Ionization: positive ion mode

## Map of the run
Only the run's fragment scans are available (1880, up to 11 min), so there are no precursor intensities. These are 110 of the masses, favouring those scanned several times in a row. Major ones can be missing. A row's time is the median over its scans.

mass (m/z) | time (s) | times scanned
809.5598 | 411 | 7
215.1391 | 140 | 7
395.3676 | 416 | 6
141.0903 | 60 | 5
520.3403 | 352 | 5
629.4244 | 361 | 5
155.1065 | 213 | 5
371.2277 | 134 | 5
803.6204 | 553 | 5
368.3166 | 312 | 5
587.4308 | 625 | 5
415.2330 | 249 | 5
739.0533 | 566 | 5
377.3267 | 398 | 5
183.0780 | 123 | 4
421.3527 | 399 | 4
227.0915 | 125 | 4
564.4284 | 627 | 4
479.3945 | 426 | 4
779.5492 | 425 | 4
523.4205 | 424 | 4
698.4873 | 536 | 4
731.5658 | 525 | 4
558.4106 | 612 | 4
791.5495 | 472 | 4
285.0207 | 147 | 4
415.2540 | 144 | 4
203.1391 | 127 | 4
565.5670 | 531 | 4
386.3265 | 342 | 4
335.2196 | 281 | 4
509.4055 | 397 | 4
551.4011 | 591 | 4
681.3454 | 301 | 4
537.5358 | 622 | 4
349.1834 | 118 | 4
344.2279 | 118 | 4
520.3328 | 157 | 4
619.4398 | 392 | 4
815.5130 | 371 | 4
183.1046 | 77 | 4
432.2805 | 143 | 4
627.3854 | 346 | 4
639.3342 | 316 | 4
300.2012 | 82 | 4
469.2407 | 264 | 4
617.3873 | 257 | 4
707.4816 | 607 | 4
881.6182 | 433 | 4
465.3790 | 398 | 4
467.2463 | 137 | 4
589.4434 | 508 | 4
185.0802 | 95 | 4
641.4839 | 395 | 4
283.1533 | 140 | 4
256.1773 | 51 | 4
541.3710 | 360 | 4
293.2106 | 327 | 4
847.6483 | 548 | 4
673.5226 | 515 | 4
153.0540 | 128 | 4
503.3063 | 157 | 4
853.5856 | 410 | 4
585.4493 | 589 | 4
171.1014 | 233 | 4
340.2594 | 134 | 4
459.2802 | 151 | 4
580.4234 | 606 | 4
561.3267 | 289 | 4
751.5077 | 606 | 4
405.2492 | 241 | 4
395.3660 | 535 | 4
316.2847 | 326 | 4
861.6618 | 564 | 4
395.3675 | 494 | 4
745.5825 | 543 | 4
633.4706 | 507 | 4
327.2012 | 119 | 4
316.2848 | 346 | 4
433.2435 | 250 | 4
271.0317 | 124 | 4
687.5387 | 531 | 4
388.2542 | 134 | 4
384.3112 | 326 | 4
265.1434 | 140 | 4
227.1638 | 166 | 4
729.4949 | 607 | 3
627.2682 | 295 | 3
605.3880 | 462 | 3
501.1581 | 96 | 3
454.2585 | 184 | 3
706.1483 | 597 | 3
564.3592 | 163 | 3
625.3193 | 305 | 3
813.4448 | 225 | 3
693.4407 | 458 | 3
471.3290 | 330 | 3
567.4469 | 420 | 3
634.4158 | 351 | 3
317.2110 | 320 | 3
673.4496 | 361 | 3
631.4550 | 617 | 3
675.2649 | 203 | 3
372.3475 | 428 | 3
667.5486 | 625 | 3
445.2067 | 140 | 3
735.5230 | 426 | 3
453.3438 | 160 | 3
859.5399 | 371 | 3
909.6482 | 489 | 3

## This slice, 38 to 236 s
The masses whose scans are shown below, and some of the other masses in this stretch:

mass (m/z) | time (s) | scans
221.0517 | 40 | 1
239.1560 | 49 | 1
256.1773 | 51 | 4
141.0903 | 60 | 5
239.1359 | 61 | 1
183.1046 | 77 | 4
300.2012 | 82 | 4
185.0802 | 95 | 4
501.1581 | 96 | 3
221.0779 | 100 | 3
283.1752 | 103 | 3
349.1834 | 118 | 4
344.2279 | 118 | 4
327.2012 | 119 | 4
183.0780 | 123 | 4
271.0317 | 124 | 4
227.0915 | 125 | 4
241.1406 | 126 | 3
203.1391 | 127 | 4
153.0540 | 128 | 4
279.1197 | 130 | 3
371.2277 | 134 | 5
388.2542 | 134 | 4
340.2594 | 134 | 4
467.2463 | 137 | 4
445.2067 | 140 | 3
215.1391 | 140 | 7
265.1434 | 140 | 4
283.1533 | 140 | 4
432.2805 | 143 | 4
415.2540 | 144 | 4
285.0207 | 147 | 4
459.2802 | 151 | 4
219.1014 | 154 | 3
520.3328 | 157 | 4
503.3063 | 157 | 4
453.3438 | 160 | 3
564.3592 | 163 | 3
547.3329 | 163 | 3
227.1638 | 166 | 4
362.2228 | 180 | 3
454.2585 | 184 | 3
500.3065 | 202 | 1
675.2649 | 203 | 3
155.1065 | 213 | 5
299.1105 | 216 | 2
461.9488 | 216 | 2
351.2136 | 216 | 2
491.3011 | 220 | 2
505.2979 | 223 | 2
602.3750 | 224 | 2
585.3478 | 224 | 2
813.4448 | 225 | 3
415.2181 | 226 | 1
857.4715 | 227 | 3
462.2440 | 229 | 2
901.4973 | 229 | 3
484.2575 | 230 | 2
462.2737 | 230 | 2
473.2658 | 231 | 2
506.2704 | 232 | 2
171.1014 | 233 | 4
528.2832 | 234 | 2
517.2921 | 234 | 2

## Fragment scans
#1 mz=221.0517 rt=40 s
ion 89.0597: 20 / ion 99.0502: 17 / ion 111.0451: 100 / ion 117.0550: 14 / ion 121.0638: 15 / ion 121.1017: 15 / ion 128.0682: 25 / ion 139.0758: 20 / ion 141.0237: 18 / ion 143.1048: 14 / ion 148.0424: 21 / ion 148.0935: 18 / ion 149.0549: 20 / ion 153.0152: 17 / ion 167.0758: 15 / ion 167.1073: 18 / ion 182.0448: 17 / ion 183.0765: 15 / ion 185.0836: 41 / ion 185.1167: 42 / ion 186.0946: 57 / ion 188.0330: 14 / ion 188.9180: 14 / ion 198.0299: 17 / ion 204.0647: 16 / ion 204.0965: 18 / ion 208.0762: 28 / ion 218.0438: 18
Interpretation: Small ions: 117.0550 C5H9O3+, 89.0597 C4H9O2+. No confident formula. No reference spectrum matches.

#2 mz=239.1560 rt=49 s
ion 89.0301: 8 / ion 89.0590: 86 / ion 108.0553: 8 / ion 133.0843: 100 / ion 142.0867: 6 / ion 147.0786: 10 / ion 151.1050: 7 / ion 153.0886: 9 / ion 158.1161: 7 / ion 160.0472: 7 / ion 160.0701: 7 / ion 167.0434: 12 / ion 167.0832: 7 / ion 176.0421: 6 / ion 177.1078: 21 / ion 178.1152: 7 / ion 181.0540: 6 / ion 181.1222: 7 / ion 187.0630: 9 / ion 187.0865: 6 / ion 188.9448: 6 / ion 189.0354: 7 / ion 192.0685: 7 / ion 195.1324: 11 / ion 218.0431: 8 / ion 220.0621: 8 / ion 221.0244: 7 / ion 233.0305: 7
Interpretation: No confident formula. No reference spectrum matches.

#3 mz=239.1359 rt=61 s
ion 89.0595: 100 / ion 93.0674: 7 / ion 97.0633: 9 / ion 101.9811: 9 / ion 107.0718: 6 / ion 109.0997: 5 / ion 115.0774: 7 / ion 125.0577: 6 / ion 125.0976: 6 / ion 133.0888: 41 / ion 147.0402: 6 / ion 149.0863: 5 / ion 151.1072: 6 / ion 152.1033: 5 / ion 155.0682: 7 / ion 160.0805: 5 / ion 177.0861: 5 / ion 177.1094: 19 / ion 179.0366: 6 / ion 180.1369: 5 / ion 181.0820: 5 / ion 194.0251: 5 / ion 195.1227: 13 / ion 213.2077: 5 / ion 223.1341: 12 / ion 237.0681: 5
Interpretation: Small ions: 151.1072 C5H15N2O3+, 89.0595 C4H9O2+. No confident formula. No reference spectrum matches.

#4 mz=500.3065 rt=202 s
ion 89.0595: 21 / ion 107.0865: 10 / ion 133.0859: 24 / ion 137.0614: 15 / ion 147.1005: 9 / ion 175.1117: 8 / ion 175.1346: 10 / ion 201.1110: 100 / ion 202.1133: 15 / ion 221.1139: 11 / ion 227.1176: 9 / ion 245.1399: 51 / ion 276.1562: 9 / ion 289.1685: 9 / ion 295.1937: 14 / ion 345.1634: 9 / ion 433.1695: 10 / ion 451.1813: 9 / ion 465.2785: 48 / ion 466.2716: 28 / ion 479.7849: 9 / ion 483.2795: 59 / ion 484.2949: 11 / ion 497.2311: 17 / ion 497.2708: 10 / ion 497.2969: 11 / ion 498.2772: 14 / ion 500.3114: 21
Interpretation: Precursor loses NH3 to 483.2795. Small ions: 133.0859 C6H13O3+, 89.0595 C4H9O2+. No confident formula. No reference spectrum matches.

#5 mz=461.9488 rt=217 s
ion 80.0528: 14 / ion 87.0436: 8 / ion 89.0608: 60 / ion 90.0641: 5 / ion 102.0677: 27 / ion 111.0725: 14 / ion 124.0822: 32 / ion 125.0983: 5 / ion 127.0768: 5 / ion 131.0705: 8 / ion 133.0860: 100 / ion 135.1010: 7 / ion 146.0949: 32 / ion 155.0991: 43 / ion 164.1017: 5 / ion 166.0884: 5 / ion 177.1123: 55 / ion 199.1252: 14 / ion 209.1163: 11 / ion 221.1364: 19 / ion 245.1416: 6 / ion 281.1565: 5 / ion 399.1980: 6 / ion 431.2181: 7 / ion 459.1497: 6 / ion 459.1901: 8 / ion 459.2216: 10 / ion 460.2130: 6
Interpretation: Small ions: 135.1010 C6H15O3+, 133.0860 C6H13O3+, 131.0705 C6H11O3+, 87.0436 C4H7O2+. No confident formula. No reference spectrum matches.

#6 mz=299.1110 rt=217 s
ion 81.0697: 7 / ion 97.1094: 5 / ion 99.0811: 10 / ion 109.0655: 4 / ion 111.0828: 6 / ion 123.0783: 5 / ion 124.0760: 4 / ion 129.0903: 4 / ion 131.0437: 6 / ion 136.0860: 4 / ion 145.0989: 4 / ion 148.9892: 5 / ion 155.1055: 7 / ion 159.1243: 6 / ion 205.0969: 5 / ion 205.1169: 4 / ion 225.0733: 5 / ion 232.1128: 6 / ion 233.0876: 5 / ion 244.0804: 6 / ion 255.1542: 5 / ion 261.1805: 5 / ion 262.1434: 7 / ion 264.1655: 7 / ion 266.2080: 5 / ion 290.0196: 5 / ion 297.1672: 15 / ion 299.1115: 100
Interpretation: Best ion formula, uncertain: C12H20NaO7+. A better scan would help confirm this.

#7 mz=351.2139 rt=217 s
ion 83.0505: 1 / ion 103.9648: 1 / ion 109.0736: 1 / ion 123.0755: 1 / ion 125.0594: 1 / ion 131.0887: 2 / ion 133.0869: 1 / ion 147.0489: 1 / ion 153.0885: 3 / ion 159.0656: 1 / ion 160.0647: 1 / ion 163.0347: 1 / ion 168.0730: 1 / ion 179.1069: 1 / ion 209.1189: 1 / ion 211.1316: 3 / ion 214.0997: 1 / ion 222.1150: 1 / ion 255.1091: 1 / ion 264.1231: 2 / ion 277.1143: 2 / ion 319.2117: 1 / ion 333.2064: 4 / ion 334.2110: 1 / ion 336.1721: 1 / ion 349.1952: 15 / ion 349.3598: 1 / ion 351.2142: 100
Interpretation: Best ion formula, uncertain: C18H32NaO5+. A better scan would help confirm this.

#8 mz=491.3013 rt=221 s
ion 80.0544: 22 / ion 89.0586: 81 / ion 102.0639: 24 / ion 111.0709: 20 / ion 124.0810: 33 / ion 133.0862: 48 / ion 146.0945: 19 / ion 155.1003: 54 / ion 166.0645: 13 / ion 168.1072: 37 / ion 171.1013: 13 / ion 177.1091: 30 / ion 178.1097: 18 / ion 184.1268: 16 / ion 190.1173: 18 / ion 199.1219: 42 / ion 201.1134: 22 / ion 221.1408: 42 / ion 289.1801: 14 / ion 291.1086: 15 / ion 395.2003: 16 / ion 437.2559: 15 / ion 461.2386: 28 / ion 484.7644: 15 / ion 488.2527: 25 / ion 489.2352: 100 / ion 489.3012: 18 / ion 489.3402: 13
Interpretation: Best ion formula, uncertain: C28H43O7+. A better scan would help confirm this. Much of the strong signal is not assigned to this ion.

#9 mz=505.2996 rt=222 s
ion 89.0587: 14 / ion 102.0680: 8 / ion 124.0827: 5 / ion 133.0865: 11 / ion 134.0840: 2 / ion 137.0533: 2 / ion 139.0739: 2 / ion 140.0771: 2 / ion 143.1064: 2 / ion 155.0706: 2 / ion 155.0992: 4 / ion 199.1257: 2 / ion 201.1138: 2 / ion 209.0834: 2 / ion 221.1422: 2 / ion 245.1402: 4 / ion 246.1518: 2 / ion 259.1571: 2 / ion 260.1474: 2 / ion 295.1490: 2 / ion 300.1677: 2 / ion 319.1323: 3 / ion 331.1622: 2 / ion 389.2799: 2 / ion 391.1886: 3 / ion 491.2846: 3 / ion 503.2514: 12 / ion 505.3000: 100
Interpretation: Small ions: 155.0706 C8H11O3+, 143.1064 C8H15O2+. No confident formula. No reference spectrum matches.

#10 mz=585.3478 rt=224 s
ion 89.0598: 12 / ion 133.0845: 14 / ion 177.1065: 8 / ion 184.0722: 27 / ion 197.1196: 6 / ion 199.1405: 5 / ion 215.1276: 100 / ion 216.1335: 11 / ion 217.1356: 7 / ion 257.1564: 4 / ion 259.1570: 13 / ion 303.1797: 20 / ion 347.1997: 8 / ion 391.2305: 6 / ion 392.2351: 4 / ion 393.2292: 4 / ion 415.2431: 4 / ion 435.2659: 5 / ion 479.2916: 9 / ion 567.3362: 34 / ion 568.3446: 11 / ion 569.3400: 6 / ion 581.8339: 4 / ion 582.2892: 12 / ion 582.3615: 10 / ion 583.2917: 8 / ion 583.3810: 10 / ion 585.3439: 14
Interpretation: Best ion formula, uncertain: C27H53O13+. This ion alone may not settle the call.
Fragment ions:
- 89.0598 C4H9O2+
- 215.1276 C11H19O4+
- 303.1797 C15H27O6+
- 567.3362 C27H51O12+
- 585.3439 C27H53O13+ precursor

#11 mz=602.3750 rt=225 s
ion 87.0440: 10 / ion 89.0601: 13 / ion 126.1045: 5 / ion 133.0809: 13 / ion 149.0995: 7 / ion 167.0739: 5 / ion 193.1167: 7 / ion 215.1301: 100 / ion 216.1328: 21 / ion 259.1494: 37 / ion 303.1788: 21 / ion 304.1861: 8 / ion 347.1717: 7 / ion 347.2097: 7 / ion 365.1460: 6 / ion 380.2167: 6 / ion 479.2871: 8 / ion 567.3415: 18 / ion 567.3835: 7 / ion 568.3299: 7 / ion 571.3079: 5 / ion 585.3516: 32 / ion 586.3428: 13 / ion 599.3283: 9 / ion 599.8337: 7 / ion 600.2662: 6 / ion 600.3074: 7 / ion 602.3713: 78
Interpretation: Best ion formula, uncertain: C27H56NO13+. A better scan would help confirm this.

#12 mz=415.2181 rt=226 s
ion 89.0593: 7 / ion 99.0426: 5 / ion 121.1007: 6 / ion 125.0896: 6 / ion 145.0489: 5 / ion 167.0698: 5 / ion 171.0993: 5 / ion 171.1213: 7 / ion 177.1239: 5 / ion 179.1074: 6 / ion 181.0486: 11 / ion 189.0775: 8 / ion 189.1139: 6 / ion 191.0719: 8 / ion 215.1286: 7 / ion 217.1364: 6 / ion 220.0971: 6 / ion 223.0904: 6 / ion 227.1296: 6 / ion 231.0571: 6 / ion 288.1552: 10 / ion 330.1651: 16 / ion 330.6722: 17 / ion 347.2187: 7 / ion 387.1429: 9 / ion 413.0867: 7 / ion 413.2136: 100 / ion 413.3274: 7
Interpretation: Small ions: 121.1007 C9H13+, 89.0593 C4H9O2+. No confident formula. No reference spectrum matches.

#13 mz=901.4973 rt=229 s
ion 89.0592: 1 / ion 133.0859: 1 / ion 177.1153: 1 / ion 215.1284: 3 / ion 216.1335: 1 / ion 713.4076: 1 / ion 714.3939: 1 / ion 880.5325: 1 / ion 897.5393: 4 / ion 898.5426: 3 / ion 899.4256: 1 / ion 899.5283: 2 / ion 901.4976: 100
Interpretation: Small ions: 133.0859 C6H13O3+, 89.0592 C4H9O2+. No confident formula. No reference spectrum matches.

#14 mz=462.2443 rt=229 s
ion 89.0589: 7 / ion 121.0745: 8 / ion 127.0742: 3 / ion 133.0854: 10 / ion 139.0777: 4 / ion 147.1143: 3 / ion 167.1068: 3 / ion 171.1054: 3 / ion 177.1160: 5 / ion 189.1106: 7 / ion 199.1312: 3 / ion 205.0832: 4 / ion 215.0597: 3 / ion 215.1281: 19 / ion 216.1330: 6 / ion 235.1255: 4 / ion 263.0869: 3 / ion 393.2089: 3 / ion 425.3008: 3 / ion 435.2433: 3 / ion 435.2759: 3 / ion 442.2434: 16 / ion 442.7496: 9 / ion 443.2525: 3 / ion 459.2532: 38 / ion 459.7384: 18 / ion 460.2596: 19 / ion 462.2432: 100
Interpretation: Small ions: 167.1068 C10H15O2+, 133.0854 C6H13O3+. No confident formula. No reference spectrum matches.

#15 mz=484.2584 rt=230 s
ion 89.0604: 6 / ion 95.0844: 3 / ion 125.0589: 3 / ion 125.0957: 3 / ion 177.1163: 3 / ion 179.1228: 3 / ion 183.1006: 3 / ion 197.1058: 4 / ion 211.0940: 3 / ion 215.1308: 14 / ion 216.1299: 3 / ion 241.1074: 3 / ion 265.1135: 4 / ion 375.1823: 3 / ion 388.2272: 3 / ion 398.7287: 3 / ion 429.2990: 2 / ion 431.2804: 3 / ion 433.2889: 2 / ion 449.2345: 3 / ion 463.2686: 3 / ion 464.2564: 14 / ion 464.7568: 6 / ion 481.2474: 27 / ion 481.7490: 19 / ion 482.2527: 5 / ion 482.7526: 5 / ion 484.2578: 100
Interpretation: Small ions: 125.0957 C8H13O+. No confident formula. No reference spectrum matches.

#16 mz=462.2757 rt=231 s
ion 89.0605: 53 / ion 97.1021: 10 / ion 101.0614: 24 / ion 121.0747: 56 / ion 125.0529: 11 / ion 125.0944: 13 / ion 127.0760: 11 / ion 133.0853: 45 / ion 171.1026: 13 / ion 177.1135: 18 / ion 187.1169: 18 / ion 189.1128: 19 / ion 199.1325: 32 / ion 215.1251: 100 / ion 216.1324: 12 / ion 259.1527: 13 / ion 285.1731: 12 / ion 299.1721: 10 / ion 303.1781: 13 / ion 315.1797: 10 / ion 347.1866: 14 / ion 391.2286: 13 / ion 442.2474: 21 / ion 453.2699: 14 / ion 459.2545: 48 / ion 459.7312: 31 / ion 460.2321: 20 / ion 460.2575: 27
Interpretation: Small ions: 133.0853 C6H13O3+. No confident formula. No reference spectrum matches.

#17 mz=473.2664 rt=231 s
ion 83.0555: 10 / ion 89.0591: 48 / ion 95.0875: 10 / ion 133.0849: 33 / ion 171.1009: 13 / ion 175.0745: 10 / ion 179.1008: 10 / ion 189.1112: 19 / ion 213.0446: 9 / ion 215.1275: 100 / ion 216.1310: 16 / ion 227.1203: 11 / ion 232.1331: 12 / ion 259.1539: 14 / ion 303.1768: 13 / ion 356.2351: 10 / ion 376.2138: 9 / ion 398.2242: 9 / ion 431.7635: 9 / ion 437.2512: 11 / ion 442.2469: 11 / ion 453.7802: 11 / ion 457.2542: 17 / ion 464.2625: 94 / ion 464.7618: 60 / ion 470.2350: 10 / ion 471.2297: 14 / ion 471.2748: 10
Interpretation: Small ions: 171.1009 C9H15O3+. No confident formula. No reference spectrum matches.

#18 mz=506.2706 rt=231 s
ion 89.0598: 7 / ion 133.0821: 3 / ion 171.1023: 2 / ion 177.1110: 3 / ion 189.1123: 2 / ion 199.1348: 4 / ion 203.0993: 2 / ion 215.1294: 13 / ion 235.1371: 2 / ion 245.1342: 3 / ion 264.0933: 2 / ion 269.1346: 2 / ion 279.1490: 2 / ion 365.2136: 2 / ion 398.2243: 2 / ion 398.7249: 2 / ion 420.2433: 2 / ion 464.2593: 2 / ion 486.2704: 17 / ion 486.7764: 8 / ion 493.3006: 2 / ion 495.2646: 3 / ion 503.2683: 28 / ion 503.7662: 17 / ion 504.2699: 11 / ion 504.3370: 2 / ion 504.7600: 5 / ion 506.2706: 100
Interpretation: Small ions: 89.0598 C4H9O2+. No confident formula. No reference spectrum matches.

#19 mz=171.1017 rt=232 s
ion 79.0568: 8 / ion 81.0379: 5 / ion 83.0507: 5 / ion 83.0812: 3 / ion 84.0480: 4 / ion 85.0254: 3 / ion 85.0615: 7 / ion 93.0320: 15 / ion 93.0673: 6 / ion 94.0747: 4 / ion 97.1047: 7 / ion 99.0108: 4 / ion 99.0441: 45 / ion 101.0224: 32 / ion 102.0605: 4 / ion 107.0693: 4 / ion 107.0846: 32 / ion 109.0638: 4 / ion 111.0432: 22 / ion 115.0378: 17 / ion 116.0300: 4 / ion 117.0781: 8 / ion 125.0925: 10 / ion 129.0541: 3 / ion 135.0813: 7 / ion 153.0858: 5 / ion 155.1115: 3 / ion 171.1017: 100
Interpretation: C9H15O3+; most likely C9H14O3 as [M+H]+. No structure assigned. A better scan would help confirm this.
Fragment ions:
- 99.0441 C5H7O2+
- 101.0224 C4H5O3+
- 107.0693 C4H11O3+
- 107.0846 C8H11+
- 109.0638 C7H9O+
- 111.0432 C6H7O2+
- 129.0541 C6H9O3+
- 171.1017 C9H15O3+ precursor
Ranked candidates for C9H14O3 [M+H]+:
- 4-methoxy-2-propyl-2,3-dihydropyran-6-one, CCCC1CC(OC)=CC(=O)O1 (0.10)
- not listed (0.90)

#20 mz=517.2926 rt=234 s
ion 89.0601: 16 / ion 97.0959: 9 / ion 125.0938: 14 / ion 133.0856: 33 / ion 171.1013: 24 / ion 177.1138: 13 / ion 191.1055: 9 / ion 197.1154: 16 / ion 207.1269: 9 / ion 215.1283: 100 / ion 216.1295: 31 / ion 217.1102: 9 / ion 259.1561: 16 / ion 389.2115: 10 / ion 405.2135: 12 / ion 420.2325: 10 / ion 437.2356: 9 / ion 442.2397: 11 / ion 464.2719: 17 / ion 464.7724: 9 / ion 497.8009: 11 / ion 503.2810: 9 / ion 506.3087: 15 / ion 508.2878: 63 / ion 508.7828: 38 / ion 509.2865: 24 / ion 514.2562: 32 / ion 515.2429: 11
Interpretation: Small ions: 171.1013 C9H15O3+, 133.0856 C6H13O3+. No confident formula. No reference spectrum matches.

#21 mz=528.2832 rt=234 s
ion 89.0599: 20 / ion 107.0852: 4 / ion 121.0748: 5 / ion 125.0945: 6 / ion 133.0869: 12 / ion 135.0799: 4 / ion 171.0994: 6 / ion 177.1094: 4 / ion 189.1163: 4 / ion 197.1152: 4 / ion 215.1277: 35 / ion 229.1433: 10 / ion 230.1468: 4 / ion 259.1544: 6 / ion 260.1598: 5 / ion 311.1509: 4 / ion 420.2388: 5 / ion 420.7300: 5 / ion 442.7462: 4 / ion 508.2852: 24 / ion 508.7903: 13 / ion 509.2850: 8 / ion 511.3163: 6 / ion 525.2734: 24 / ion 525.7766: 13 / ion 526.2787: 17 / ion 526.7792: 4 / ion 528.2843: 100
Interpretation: Small ions: 135.0799 C9H11O+, 107.0852 C8H11+, 89.0599 C4H9O2+. No confident formula. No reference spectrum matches.

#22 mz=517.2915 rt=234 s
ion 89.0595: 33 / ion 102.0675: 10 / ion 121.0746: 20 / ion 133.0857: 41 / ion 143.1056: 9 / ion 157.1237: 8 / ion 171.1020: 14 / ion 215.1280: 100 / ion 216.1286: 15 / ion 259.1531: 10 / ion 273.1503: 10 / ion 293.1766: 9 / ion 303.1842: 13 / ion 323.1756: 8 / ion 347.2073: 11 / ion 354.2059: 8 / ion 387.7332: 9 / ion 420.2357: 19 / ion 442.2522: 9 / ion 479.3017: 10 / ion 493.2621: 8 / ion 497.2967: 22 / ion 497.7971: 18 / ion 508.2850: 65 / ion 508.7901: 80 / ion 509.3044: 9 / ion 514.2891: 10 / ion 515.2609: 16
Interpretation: Small ions: 133.0857 C6H13O3+, 89.0595 C4H9O2+. No confident formula. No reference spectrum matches.

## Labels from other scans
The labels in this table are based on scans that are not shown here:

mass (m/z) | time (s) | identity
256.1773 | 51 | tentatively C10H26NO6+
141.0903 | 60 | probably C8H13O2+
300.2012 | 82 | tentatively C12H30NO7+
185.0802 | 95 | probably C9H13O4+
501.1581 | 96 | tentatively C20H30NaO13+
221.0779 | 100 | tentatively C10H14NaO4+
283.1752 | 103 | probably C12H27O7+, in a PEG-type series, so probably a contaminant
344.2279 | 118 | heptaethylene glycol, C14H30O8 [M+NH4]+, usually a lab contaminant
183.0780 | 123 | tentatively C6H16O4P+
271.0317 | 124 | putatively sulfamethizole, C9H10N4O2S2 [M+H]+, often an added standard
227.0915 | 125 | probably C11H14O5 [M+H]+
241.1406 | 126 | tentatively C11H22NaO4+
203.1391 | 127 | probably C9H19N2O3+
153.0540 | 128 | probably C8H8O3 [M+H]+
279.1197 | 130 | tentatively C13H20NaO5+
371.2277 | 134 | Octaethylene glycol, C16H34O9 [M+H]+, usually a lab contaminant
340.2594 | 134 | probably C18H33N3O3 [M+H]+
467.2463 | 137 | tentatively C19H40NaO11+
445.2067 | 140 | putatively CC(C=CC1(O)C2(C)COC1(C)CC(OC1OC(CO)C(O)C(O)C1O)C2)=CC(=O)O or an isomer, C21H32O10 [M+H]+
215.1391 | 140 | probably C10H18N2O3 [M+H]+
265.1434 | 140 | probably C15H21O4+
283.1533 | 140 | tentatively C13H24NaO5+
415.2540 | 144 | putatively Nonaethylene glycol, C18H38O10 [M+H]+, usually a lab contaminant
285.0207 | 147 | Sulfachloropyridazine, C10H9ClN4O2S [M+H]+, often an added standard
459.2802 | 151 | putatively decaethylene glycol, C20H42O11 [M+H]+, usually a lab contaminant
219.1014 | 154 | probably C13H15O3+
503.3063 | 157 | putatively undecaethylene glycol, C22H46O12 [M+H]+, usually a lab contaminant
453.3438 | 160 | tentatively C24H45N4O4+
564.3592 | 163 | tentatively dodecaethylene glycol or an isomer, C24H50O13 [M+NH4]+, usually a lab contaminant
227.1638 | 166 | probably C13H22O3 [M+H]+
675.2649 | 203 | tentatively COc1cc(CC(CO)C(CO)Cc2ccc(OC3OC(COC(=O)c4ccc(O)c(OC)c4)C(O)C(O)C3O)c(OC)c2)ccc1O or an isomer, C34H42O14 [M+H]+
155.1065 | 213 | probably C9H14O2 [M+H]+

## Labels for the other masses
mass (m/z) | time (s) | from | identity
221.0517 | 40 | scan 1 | unknown
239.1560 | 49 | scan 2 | unknown
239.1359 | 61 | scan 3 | unknown
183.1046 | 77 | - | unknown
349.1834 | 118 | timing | probably [M+Na]+ of the molecule that gives 344.2279 (heptaethylene glycol), usually a lab contaminant
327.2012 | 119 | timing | probably [M+H]+ of the molecule that gives 344.2279 (heptaethylene glycol), usually a lab contaminant
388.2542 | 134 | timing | probably [M+NH4]+ of the molecule that gives 371.2277 (Octaethylene glycol), usually a lab contaminant
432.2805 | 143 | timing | probably [M+NH4]+ of the molecule that gives 415.2540 (putatively Nonaethylene glycol), usually a lab contaminant
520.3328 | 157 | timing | probably [M+NH4]+ of the molecule that gives 503.3063 (putatively undecaethylene glycol), usually a lab contaminant
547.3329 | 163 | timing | probably [M+H]+ of the molecule that gives 564.3592 (tentatively dodecaethylene glycol or an isomer), usually a lab contaminant
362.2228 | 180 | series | likely a PEG-type polymer or detergent, one of a series 44.026 Da apart in neutral mass
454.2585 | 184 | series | likely a PEG-type polymer or detergent, one of a series 44.026 Da apart in neutral mass
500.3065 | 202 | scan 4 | unknown
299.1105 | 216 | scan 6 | tentatively C12H20NaO7+
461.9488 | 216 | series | likely a PEG-type polymer or detergent, one of a series 44.026 Da apart in neutral mass
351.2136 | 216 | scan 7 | tentatively C18H32NaO5+
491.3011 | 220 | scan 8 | tentatively C28H43O7+ (the spectrum may be mixed), in a PEG-type series, so probably a contaminant
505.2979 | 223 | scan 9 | unknown
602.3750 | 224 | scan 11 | tentatively C27H56NO13+, in a PEG-type series, so probably a contaminant
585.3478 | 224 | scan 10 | tentatively C27H53O13+, in a PEG-type series, so probably a contaminant
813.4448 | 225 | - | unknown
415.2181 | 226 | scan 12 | unknown
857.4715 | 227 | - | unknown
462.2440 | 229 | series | likely a PEG-type polymer or detergent, one of a series 44.026 Da apart in neutral mass
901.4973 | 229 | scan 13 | unknown
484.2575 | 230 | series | likely a PEG-type polymer or detergent, one of a series 44.026 Da apart in neutral mass
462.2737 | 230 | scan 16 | unknown
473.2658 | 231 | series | likely a PEG-type polymer or detergent, one of a series 44.026 Da apart in neutral mass
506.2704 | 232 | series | likely a PEG-type polymer or detergent, one of a series 44.026 Da apart in neutral mass
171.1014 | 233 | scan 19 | probably C9H14O3 [M+H]+
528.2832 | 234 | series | likely a PEG-type polymer or detergent, one of a series 44.026 Da apart in neutral mass
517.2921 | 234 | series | likely a PEG-type polymer or detergent, one of a series 44.026 Da apart in neutral mass

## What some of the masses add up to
- At 118 s, 3 masses probably come from one molecule, heptaethylene glycol (C14H30O8), usually a lab contaminant: 344.2279 [M+NH4]+, 327.2012 [M+H]+ and 349.1834 [M+Na]+.
- At 134 s, 2 masses probably come from one molecule, Octaethylene glycol (C16H34O9), usually a lab contaminant: 371.2277 [M+H]+ and 388.2542 [M+NH4]+.
- At 144 s, 2 masses probably come from one molecule, putatively Nonaethylene glycol (C18H38O10), usually a lab contaminant: 415.2540 [M+H]+ and 432.2805 [M+NH4]+.
- At 157 s, 2 masses probably come from one molecule, putatively undecaethylene glycol (C22H46O12), usually a lab contaminant: 503.3063 [M+H]+ and 520.3328 [M+NH4]+.
- At 163 s, 2 masses probably come from one molecule, tentatively dodecaethylene glycol or an isomer (C24H50O13), usually a lab contaminant: 564.3592 [M+NH4]+ and 547.3329 [M+H]+.